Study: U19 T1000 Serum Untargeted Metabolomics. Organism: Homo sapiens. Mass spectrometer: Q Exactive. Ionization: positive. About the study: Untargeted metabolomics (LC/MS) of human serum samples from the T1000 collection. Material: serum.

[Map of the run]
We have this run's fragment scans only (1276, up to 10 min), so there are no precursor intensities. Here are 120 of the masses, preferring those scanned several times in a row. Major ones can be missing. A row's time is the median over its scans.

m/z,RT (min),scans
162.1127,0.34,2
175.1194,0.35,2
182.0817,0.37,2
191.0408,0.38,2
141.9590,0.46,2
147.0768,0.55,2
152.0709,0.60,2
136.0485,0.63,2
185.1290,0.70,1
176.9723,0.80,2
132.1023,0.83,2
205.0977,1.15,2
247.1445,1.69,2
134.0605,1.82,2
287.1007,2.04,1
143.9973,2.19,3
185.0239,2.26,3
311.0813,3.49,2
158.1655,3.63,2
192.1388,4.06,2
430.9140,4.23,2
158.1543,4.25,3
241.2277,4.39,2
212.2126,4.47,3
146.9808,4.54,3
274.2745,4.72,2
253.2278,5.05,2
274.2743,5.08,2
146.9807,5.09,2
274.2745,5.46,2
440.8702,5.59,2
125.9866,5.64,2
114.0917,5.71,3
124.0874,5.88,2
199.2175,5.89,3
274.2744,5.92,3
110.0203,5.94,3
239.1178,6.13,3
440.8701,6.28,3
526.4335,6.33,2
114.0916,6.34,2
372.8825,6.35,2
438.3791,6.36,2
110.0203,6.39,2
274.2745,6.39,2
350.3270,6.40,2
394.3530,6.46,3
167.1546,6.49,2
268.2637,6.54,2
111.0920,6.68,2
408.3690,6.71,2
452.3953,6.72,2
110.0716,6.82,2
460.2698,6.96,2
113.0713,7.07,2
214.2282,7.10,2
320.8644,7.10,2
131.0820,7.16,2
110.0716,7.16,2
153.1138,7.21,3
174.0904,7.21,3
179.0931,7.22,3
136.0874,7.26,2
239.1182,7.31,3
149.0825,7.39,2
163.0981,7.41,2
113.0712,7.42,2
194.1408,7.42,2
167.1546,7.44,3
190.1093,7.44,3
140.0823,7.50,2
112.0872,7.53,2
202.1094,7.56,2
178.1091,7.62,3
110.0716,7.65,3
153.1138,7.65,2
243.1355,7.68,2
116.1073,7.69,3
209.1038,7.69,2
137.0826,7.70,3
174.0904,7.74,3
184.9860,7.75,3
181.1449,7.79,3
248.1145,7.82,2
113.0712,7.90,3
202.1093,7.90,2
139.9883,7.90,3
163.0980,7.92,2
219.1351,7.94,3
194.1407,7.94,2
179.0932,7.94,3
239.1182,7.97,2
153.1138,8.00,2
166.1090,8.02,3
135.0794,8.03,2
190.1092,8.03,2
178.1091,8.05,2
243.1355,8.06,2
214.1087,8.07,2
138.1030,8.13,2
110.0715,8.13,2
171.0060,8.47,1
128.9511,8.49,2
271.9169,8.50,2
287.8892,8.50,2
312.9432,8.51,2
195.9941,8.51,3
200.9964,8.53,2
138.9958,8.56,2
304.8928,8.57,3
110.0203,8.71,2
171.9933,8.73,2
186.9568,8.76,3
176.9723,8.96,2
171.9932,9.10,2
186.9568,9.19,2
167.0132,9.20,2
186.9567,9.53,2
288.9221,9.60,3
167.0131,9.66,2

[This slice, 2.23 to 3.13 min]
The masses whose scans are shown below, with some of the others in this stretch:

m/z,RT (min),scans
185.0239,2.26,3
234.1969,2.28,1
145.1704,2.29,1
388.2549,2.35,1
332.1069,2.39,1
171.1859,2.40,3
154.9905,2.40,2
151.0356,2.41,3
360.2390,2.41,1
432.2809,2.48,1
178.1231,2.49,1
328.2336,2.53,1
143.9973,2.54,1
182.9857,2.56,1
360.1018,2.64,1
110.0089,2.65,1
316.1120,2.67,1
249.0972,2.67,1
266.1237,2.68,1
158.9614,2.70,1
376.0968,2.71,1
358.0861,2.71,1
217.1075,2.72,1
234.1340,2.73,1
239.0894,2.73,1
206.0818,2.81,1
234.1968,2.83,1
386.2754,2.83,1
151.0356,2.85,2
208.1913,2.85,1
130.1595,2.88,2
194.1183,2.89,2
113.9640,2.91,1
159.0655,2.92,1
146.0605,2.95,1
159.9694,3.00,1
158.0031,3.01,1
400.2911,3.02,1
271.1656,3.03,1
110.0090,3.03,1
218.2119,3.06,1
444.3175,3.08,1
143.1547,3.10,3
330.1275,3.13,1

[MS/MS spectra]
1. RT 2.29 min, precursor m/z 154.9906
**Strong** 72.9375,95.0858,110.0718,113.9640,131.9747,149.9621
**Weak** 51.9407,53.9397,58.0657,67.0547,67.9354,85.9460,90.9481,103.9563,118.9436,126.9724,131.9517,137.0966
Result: Reads as inorganic or metal-containing ion.

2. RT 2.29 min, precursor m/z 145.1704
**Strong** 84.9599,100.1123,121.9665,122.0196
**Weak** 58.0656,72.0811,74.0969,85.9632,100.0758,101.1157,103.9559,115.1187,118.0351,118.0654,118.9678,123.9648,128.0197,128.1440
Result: Likely formula C8H20N2 ([M+H]+, ion C8H21N2+). Some main peaks are unassigned, so the spectrum may be mixed.

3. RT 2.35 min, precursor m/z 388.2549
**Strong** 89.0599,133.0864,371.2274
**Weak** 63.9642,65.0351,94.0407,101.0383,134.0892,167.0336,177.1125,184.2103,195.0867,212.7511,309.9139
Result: [M+NH4]+ of C16H34O9, probably Octaethylene glycol, OCCOCCOCCOCCOCCOCCOCCOCCO. Class: Organooxygen compounds.
Assigned peaks: 89.0599: C4H9O2+ (*CCOCCO); 101.0383: C8H5+; 133.0864: C6H13O3+ (*CCOCCOCCO); 167.0336: C8H7O4+; 177.1125: C8H17O4+ (*CCOCCOCCOCCO); 195.0867: C7H15O6+; 371.2274: C16H35O9+ loss of NH3
Chance of each structure for C16H34O9 [M+NH4]+: Octaethylene glycol, OCCOCCOCCOCCOCCOCCOCCOCCO: 88%; none of these: 12%

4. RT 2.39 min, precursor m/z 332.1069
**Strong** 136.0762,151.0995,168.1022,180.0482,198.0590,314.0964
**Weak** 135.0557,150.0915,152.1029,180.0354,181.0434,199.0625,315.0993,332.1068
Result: [M+H]+ of C16H17N3O3S, probably COc1c(C)cnc(CS(=O)c2nc3ccc(O)cc3[nH]2)c1C. Class: Benzimidazoles.
Assigned peaks: 135.0557: C7H7N2O+ (*c1nc2ccc(O)cc2[nH]1); 136.0762: C8H10NO+ (*c1ncc(C)c(OC)c1C); 150.0915: C9H12NO+ (*Cc1ncc(C)c(OC)c1C); 151.0995: C9H13NO+•; 168.1022: C9H14NO2+; 180.0482: C9H10NOS+; 181.0434: C8H9N2OS+; 198.0590: C9H12NO2S+ (*S(=O)Cc1ncc(C)c(OC)c1C); 314.0964: C16H16N3O2S+ loss of H2O; 332.1068: C16H18N3O3S+ precursor
Chance of each structure for C16H17N3O3S [M+H]+: COc1c(C)cnc(CS(=O)c2nc3ccc(O)cc3[nH]2)c1C: 73%; COc1c(C)cnc(CS(=O)c2nc3c([nH]2)C=CCC3=O)c1C: 3%; none of these: 24%

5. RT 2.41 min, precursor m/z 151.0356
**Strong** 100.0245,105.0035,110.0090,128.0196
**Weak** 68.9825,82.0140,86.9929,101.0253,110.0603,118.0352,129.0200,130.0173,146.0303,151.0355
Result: Likely magnesium adduct ion: MgC5H7N2O2+.

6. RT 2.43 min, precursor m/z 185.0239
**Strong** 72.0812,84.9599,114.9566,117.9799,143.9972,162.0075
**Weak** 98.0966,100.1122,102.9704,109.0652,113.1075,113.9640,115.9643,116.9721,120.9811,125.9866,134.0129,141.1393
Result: Reads as inorganic or metal-containing ion.

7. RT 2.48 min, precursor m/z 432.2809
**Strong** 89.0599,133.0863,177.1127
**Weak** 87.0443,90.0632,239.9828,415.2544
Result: [M+NH4]+ of C18H38O10, probably Nonaethylene glycol, OCCOCCOCCOCCOCCOCCOCCOCCOCCO. Class: Organooxygen compounds.
Assigned peaks: 89.0599: C4H9O2+ (*CCOCCO); 133.0863: C6H13O3+ (*CCOCCOCCO); 177.1127: C8H17O4+ (*CCOCCOCCOCCO); 415.2544: C18H39O10+ loss of NH3
Chance of each structure for C18H38O10 [M+NH4]+: Nonaethylene glycol, OCCOCCOCCOCCOCCOCCOCCOCCOCCO: 87%; none of these: 13%

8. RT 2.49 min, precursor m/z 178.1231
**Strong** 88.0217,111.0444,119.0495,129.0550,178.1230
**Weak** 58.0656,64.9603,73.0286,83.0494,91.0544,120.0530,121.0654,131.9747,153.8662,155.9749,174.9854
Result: Composition C11H16NO+; not identified further. This scan alone may not settle the call.

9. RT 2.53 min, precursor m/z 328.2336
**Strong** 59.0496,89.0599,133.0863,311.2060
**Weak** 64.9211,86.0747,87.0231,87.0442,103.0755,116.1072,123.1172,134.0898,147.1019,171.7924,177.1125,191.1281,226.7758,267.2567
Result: Tentatively COCCOCCOCCOCCOCCOCCOC (C14H30O7, [M+NH4]+). Class: Organooxygen compounds.
Assigned peaks: 59.0496: C3H7O+; 87.0442: C4H7O2+; 89.0599: C4H9O2+; 103.0755: C5H11O2+; 123.1172: C9H15+; 133.0863: C6H13O3+; 147.1019: C7H15O3+; 177.1125: C8H17O4+
Chance of each structure for C14H30O7 [M+NH4]+: COCCOCCOCCOCCOCCOCCOC: 60%; none of these: 40%

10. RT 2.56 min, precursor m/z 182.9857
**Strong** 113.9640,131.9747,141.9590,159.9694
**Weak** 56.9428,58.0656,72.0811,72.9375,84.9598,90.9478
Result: Reads as inorganic or metal-containing ion.

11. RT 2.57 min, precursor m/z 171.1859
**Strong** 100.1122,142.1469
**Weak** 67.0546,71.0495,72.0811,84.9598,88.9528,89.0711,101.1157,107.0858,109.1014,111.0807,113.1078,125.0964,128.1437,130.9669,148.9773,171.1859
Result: Likely formula C10H22N2 ([M+H]+, ion C10H23N2+).
Assigned peaks: 67.0546: C5H7+; 72.0811: C4H10N+ loss of C6H13N; 100.1122: C6H14N+ loss of C4H9N; 113.1078: C6H13N2+ loss of C4H10; 128.1437: C8H18N+ loss of C2H5N; 171.1859: C10H23N2+ precursor

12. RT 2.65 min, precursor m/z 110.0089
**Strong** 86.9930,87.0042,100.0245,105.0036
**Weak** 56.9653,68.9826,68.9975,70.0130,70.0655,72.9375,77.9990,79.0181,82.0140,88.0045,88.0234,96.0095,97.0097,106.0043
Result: Likely magnesium adduct ion: MgC3H4NO2+.

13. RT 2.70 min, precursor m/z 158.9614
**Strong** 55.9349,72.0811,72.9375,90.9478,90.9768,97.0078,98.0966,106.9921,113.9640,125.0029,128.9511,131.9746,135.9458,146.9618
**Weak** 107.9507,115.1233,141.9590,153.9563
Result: Reads as salt cluster ion.

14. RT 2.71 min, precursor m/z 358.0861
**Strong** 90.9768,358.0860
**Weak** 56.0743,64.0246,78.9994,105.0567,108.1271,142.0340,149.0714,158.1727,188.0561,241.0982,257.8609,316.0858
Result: Composition C17H16N3O4S+; not identified further. Another ion of the same compound would help confirm this.

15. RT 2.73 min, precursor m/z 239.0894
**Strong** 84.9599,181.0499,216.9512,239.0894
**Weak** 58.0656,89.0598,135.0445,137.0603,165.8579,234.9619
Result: Composition C10H16NaO5+; not identified further. Another ion of the same compound would help confirm this.

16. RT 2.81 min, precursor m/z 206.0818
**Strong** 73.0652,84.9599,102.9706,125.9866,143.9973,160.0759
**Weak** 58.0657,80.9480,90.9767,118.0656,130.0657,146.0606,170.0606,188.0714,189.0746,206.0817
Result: Ion formula probably C11H12NO3+. Some main peaks are unassigned, so the spectrum may be mixed.

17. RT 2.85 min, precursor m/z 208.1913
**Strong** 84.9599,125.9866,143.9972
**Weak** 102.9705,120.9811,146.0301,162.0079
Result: Ion formula probably C10H26NO3+. This spectrum alone may not be enough to confirm it. Some main peaks are unassigned, so the spectrum may be mixed.

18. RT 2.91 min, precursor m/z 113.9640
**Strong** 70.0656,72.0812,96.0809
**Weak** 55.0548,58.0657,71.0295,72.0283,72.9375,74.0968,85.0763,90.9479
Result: No confident formula. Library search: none.

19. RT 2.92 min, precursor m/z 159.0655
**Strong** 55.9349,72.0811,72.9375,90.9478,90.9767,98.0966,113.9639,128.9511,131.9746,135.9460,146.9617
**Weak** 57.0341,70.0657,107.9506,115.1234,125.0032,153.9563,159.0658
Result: Composition C7H11O4+; not identified further. This scan alone may not settle the call. Some main peaks are unassigned, so the spectrum may be mixed.

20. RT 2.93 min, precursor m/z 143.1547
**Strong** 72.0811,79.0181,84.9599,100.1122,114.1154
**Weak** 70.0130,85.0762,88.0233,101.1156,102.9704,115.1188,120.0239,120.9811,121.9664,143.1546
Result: Likely formula C8H18N2 ([M+H]+, ion C8H19N2+).
Assigned peaks: 72.0811: C4H10N+ loss of C4H9N; 85.0762: C4H9N2+ loss of C4H10; 100.1122: C6H14N+ loss of C2H5N; 143.1546: C8H19N2+ precursor

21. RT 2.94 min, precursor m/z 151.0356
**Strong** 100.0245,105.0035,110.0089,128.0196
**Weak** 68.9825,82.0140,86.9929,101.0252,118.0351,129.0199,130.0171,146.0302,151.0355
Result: Likely magnesium adduct ion: MgC5H7N2O2+.

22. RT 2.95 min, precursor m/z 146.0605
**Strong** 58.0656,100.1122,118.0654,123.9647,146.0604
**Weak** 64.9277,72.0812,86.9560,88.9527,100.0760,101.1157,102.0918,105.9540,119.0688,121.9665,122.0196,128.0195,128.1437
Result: Composition C9H8NO+; not identified further. Some main peaks are unassigned, so the spectrum may be mixed.

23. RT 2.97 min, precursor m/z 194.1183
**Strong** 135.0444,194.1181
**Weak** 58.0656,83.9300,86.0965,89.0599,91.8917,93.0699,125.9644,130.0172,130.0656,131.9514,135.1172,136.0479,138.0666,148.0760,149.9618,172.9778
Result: Ion formula probably C11H16NO2+.
Assigned peaks: 58.0656: C3H8N+; 86.0965: C5H12N+; 93.0699: C7H9+; 130.0656: C9H8N+; 135.0444: C8H7O2+ loss of C3H9N; 135.1172: C10H15+ loss of CHNO2; 148.0760: C9H10NO+ loss of C2H6O; 194.1181: C11H16NO2+ precursor
Chance of each structure: (3-carboxyphenyl)methyl-trimethylazanium, C[N+](C)(C)Cc1cccc(C(=O)O)c1 as [M]+: 34%; (4-carboxyphenyl)methyl-trimethylazanium, C[N+](C)(C)Cc1ccc(C(=O)O)cc1 as [M]+: 12%; 1,3-Benzodioxolylbutanamine, CCC(N)Cc1ccc2c(c1)OCO2 as [M+H]+: 5%; none of these: 49%

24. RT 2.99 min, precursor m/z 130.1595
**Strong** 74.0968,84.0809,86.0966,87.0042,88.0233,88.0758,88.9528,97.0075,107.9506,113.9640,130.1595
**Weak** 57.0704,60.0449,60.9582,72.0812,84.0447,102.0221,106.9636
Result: Ion formula probably C8H20N+. This scan alone may not settle the call. Some main peaks are unassigned, so the spectrum may be mixed.

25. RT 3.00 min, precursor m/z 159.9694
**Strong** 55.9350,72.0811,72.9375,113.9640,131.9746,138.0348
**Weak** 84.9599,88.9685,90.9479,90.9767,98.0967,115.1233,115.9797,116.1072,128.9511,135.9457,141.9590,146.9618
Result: Reads as inorganic or metal-containing ion.

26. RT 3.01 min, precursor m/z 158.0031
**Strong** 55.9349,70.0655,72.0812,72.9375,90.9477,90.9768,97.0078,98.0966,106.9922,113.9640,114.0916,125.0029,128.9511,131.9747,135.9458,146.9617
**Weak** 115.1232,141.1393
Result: No confident formula. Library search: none.

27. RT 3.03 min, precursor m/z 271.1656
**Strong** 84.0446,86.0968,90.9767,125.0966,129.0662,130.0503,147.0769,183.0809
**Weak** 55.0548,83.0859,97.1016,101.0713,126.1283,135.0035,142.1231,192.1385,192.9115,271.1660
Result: Tentatively the lipid FA 8:1 amide of glutamine (C13H22N2O4, [M+H]+).
Assigned peaks: 55.0548: C4H7+; 83.0859: C6H11+; 84.0446: C4H6NO+; 86.0968: C5H12N+; 97.1016: C7H13+; 101.0713: C4H9N2O+; 125.0966: C8H13O+; 126.1283: C8H16N+; 129.0662: C5H9N2O2+; 130.0503: C5H8NO3+; 142.1231: C8H16NO+; 147.0769: C5H11N2O3+; 192.1385: C12H18NO+ loss of CH5NO3; 271.1660: C13H23N2O4+ precursor

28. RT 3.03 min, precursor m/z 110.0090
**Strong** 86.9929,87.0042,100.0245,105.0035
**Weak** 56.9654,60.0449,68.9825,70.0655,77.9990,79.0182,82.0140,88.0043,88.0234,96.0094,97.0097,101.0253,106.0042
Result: Likely magnesium adduct ion: MgC3H4NO2+.

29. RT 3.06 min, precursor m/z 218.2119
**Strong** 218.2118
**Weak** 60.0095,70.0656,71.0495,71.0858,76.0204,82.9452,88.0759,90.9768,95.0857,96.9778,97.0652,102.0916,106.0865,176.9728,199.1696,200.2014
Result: Composition C12H28NO2+; not identified further.
Assigned peaks: 71.0495: C4H7O+; 71.0858: C5H11+; 95.0857: C7H11+; 97.0652: C6H9O+; 200.2014: C12H26NO+ loss of H2O; 218.2118: C12H28NO2+ precursor

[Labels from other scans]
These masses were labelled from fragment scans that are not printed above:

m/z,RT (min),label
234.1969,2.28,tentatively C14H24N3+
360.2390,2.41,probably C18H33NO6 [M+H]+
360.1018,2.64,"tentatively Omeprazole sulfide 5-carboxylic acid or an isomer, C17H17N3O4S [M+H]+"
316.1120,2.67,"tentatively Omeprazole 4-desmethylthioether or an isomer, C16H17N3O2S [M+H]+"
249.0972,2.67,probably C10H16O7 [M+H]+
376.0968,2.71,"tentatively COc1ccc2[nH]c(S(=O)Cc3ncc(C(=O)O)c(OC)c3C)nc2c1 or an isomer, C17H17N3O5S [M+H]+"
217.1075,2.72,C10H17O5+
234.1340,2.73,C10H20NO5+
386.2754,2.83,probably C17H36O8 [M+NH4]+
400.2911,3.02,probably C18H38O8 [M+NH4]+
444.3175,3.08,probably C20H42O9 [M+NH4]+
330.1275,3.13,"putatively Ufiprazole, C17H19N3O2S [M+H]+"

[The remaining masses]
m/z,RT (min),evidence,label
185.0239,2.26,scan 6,probably an inorganic or metal-containing ion
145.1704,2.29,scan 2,probably C8H20N2 [M+H]+ (the spectrum may be mixed)
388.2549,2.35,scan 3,"likely Octaethylene glycol, C16H34O9 [M+NH4]+, usually a lab contaminant"
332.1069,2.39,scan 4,"likely COc1c(C)cnc(CS(=O)c2nc3ccc(O)cc3[nH]2)c1C, C16H17N3O3S [M+H]+"
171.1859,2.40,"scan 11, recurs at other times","probably C10H22N2 [M+H]+ (perhaps background, or a peak's tail)"
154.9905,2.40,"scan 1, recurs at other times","probably an inorganic or metal-containing ion (perhaps background, or a peak's tail)"
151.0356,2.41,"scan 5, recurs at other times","probably a magnesium adduct ion (perhaps background, or a peak's tail)"
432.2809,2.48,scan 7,"likely Nonaethylene glycol, C18H38O10 [M+NH4]+, usually a lab contaminant"
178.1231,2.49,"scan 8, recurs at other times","probably C11H16NO+ (perhaps background, or a peak's tail)"
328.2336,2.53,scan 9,"tentatively COCCOCCOCCOCCOCCOCCOC, C14H30O7 [M+NH4]+, usually a lab contaminant"
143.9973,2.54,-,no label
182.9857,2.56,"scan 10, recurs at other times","probably an inorganic or metal-containing ion (perhaps background, or a peak's tail)"
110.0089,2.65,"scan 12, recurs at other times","probably a magnesium adduct ion (perhaps background, or a peak's tail)"
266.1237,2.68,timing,probably [M+NH4]+ of the molecule that gives 249.0972 (C10H16O7)
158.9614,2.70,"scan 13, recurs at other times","probably a salt cluster ion (perhaps background, or a peak's tail)"
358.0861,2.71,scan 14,probably C17H16N3O4S+
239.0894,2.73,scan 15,probably C10H16NaO5+
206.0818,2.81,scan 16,tentatively C11H12NO3+ (the spectrum may be mixed)
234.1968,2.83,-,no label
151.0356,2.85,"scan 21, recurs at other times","probably a magnesium adduct ion (perhaps background, or a peak's tail)"
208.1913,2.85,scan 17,tentatively C10H26NO3+ (the spectrum may be mixed)
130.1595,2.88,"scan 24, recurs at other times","tentatively C8H20N+ (the spectrum may be mixed) (perhaps background, or a peak's tail)"
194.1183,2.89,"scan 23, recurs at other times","tentatively C11H16NO2+ (perhaps background, or a peak's tail)"
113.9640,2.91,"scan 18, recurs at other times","no label (perhaps background, or a peak's tail)"
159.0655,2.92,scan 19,probably C7H11O4+ (the spectrum may be mixed)
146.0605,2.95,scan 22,probably C9H8NO+ (the spectrum may be mixed)
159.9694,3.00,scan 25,probably an inorganic or metal-containing ion
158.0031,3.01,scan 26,no label
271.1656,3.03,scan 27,"tentatively FA 8:1 amide of glutamine, C13H22N2O4 [M+H]+"
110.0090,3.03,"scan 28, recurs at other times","probably a magnesium adduct ion (perhaps background, or a peak's tail)"
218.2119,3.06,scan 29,C12H28NO2+
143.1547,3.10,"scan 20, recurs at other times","probably C8H18N2 [M+H]+ (perhaps background, or a peak's tail)"

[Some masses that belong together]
- At 2.67 min, 2 masses probably come from one molecule, C10H16O7: 249.0972 [M+H]+ and 266.1237 [M+NH4]+.